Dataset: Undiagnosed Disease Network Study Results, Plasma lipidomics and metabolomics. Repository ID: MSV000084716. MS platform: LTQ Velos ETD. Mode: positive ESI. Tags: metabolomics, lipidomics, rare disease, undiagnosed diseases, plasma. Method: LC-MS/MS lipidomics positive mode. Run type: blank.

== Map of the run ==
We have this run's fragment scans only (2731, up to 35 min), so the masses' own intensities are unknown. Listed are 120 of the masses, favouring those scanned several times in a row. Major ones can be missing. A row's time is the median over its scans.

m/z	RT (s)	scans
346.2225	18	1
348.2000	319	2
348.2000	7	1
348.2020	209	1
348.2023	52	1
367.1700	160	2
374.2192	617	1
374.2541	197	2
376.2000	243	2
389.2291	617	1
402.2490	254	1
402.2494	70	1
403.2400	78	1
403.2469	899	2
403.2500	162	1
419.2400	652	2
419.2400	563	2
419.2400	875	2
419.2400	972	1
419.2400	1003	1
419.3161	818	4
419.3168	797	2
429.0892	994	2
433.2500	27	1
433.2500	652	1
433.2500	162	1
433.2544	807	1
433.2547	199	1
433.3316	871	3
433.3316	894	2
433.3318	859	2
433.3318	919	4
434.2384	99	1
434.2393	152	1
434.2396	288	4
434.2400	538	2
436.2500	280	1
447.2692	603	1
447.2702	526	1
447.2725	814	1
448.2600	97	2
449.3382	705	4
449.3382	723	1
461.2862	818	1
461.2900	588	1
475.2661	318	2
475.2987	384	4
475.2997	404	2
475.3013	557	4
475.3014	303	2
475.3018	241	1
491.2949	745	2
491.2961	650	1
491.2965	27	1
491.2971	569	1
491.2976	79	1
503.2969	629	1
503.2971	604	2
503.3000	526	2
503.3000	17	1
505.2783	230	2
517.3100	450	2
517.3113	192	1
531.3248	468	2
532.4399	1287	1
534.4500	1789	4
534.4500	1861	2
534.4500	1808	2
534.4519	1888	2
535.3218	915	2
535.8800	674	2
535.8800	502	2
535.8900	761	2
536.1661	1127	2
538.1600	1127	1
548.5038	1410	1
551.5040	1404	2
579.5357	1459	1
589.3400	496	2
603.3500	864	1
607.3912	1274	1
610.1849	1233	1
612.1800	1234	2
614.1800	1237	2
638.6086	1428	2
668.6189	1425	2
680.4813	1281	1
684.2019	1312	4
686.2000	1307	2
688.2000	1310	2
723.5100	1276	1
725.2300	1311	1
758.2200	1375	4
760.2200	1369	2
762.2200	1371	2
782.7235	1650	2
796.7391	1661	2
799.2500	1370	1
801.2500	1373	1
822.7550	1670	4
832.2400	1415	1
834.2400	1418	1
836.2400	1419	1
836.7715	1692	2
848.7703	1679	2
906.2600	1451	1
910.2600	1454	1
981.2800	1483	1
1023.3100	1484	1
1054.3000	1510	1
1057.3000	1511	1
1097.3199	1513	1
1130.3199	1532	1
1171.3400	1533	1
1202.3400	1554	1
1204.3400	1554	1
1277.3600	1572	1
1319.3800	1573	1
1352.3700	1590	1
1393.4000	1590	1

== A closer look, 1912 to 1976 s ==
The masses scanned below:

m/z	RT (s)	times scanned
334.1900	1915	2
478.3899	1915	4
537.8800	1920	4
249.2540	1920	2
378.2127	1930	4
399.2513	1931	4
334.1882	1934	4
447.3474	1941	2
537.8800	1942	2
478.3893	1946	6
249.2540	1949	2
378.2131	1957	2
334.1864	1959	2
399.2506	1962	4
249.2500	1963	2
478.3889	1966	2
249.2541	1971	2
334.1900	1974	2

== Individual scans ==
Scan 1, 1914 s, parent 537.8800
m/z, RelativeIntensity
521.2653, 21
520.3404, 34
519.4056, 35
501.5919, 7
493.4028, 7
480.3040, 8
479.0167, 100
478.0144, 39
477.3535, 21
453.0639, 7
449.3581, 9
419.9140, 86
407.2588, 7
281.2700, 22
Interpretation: Reads as inorganic or metal-containing ion. This scan alone may not settle the call. Estimated probability 0.78.

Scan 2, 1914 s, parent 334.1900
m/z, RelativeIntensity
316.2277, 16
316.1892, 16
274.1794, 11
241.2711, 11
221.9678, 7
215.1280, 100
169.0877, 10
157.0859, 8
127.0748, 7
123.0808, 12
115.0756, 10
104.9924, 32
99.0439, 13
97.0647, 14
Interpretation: Fragments with one fitting formula: 157.0859 C8H13O3+, 123.0808 C8H11O+, 115.0756 C6H11O2+, 99.0439 C5H7O2+, 97.0647 C6H9O+.

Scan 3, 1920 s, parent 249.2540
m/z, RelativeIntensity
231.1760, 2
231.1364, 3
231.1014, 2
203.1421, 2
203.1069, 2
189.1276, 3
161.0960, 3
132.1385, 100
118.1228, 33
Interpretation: Fragments with one fitting formula: 132.1385 C7H18NO+, 118.1228 C6H16NO+.

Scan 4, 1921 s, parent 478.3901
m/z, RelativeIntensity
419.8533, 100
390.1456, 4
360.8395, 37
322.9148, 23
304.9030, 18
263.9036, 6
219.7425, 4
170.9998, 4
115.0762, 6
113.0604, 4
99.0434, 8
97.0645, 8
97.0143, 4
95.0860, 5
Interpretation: Ion formula probably C29H52NO4+. This scan alone may not settle the call. Some main peaks are unassigned, so the spectrum may be mixed.

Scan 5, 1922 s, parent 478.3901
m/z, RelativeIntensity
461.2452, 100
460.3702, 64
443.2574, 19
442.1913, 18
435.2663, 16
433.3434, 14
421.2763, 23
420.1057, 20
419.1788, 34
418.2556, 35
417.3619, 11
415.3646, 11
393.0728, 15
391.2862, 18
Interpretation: Ion formula probably C29H52NO4+. This scan alone may not settle the call.

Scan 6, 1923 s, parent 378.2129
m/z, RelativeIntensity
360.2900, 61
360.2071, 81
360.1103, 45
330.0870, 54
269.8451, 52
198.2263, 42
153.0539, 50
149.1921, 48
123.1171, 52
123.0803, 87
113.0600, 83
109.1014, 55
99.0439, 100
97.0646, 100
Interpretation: Ion formula probably C17H32NO8+. This scan alone may not settle the call. Estimated probability 0.69.
Peak assignments: 153.0539 = C8H9O3+; 123.1171 = C9H15+; 123.0803 = C8H11O+; 113.0600 = C6H9O2+; 109.1014 = C8H13+; 99.0439 = C5H7O2+; 97.0646 = C6H9O+

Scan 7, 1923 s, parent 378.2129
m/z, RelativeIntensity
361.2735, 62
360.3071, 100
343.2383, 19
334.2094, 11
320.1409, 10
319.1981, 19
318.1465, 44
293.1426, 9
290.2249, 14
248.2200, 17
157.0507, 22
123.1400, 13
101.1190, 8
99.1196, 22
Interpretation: Ion formula probably C17H32NO8+. This scan alone may not settle the call.

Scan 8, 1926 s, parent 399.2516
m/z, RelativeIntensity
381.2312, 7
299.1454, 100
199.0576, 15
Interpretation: Composition C18H40O7P+; not identified further. This scan alone may not settle the call. Some main peaks are unassigned, so the spectrum may be mixed.

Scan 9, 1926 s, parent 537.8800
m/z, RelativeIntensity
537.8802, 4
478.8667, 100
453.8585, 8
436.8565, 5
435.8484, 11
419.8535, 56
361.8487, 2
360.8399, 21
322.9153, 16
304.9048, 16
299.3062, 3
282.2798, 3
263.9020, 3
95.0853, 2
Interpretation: Reads as inorganic or metal-containing ion. Estimated probability 0.80.

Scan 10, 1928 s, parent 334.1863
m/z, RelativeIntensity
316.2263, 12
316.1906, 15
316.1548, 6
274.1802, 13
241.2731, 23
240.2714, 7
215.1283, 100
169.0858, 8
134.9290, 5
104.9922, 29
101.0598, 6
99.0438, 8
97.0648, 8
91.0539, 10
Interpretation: Ion formula probably C15H28NO7+. This scan alone may not settle the call. Estimated probability 0.77.
Peak assignments: 215.1283 = C11H19O4+ (C4H9NO3 lost); 169.0858 = C9H13O3+ (C6H15NO4 lost); 101.0598 = C5H9O2+; 99.0438 = C5H7O2+; 97.0648 = C6H9O+; 91.0539 = C7H7+

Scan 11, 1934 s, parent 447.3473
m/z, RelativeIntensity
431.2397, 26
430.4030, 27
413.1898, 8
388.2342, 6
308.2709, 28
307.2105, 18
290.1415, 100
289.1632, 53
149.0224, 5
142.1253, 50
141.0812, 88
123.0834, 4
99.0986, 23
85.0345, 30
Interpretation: Ion formula probably C28H47O4+. This scan alone may not settle the call. Some main peaks are unassigned, so the spectrum may be mixed.

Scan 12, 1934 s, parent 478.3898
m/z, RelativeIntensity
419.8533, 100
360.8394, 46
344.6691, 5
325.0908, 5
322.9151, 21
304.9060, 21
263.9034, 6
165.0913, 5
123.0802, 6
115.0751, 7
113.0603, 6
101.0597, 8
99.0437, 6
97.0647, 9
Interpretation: Ion formula probably C29H52NO4+. This scan alone may not settle the call. Some main peaks are unassigned, so the spectrum may be mixed.

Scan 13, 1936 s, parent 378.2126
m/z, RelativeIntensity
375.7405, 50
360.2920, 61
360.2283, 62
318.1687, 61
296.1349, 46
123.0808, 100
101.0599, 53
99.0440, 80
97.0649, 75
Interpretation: Ion formula probably C17H32NO8+. This scan alone may not settle the call. Estimated probability 0.70.
Peak assignments: 296.1349 = C11H22NO8+ (C6H10 lost); 123.0808 = C8H11O+; 101.0599 = C5H9O2+; 99.0440 = C5H7O2+; 97.0649 = C6H9O+

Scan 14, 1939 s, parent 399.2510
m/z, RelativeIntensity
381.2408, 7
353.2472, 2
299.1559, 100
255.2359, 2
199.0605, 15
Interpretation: Composition C18H40O7P+; not identified further. This scan alone may not settle the call. Some main peaks are unassigned, so the spectrum may be mixed.

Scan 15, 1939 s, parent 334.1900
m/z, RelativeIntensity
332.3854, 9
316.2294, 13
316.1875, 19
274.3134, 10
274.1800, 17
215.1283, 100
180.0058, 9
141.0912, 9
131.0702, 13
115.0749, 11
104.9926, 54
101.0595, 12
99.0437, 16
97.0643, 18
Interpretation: Fragments with one fitting formula: 141.0912 C8H13O2+, 131.0702 C6H11O3+, 101.0595 C5H9O2+, 99.0437 C5H7O2+.

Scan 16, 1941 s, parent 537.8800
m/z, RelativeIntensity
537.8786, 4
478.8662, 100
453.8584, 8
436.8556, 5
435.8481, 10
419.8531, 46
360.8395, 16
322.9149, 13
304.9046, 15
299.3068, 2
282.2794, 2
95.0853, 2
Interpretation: Reads as inorganic or metal-containing ion. Estimated probability 0.80.

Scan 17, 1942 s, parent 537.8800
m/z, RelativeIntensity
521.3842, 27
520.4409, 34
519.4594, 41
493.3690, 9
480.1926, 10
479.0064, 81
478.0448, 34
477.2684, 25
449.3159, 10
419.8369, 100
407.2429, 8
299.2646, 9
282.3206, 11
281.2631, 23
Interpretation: Reads as inorganic or metal-containing ion. This scan alone may not settle the call. Estimated probability 0.73.

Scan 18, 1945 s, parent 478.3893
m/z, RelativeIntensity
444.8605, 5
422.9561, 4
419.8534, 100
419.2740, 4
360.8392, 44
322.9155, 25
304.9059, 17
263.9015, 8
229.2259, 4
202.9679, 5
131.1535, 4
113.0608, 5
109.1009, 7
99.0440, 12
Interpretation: Ion formula probably C29H52NO4+. This scan alone may not settle the call. Some main peaks are unassigned, so the spectrum may be mixed.

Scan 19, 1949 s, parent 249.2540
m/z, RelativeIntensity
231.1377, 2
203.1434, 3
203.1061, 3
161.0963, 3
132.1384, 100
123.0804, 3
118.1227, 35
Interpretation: Fragments with one fitting formula: 132.1384 C7H18NO+, 118.1227 C6H16NO+.

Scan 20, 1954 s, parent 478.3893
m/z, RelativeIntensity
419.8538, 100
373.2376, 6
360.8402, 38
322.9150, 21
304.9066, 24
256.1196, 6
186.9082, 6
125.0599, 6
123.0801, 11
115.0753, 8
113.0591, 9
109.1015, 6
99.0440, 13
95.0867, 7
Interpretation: Ion formula probably C29H52NO4+. This scan alone may not settle the call. Some main peaks are unassigned, so the spectrum may be mixed.

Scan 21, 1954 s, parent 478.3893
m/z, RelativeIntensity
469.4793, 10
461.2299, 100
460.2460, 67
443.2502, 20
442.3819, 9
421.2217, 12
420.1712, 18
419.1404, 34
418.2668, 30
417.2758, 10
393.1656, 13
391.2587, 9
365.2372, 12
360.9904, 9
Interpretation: Ion formula probably C29H52NO4+. This scan alone may not settle the call.

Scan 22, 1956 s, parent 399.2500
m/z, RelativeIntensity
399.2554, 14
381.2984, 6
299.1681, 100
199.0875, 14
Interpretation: Composition C18H40O7P+; not identified further. This scan alone may not settle the call. Some main peaks are unassigned, so the spectrum may be mixed.

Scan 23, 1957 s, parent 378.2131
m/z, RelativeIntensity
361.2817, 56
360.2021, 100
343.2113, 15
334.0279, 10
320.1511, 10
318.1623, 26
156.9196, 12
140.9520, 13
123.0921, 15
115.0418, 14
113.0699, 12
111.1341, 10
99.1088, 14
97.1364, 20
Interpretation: Mass differences fit H2O to 360.2021. Fragments with one fitting formula: 123.0921 C7H11N2+.

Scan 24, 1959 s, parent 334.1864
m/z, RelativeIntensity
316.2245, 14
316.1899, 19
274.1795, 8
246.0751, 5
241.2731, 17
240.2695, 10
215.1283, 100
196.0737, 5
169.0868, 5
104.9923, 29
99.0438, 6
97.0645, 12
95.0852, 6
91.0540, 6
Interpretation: Ranked ion formulas (unconfirmed): C15H28NO7+, score 0.14. Fragments with one fitting formula: 99.0438 C5H7O2+, 97.0645 C6H9O+, 95.0852 C7H11+, 91.0540 C7H7+.

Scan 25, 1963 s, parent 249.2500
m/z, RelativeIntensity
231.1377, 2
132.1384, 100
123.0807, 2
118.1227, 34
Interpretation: Not annotated.

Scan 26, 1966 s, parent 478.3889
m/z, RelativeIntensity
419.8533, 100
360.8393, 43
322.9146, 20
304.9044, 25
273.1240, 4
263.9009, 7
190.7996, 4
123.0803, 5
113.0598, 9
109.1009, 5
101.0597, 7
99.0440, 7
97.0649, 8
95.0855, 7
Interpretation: Ion formula probably C29H52NO4+. This scan alone may not settle the call. Some main peaks are unassigned, so the spectrum may be mixed.

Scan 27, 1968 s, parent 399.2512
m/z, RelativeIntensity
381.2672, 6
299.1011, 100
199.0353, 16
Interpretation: Composition C18H40O7P+; not identified further. This scan alone may not settle the call. Some main peaks are unassigned, so the spectrum may be mixed.

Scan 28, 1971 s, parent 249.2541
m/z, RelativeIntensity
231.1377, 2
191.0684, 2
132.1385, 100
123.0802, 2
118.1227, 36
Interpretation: Fragments with one fitting formula: 132.1385 C7H18NO+, 118.1227 C6H16NO+.

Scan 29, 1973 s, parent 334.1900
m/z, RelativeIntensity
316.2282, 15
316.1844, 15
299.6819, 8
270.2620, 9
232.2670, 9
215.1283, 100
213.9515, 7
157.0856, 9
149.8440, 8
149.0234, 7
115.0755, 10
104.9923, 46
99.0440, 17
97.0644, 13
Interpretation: Fragments with one fitting formula: 157.0856 C8H13O3+, 115.0755 C6H11O2+, 99.0440 C5H7O2+, 97.0644 C6H9O+.

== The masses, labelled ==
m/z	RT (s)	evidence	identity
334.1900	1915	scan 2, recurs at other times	unknown (perhaps background, or a peak's tail)
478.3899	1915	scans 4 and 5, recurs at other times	tentatively C29H52NO4+ (the spectrum may be mixed) (perhaps background, or a peak's tail)
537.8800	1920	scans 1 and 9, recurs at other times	probably an inorganic or metal-containing ion (perhaps background, or a peak's tail)
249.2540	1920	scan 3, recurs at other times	unknown (perhaps background, or a peak's tail)
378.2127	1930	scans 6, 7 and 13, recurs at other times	tentatively C17H32NO8+ (perhaps background, or a peak's tail)
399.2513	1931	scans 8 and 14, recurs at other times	probably C18H40O7P+ (the spectrum may be mixed) (perhaps background, or a peak's tail)
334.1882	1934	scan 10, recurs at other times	tentatively C15H28NO7+ (perhaps background, or a peak's tail)
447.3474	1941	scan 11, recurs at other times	tentatively C28H47O4+ (the spectrum may be mixed) (perhaps background, or a peak's tail)
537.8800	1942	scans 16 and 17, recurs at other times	probably an inorganic or metal-containing ion (perhaps background, or a peak's tail)
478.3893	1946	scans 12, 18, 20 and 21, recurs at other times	tentatively C29H52NO4+ (the spectrum may be mixed) (perhaps background, or a peak's tail)
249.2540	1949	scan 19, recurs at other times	unknown (perhaps background, or a peak's tail)
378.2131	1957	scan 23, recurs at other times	unknown (perhaps background, or a peak's tail)
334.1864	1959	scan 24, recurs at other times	unknown (perhaps background, or a peak's tail)
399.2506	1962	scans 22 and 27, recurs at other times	probably C18H40O7P+ (the spectrum may be mixed) (perhaps background, or a peak's tail)
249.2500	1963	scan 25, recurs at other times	unknown (perhaps background, or a peak's tail)
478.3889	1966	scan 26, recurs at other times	tentatively C29H52NO4+ (the spectrum may be mixed) (perhaps background, or a peak's tail)
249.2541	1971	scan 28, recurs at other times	unknown (perhaps background, or a peak's tail)
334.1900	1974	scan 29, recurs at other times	unknown (perhaps background, or a peak's tail)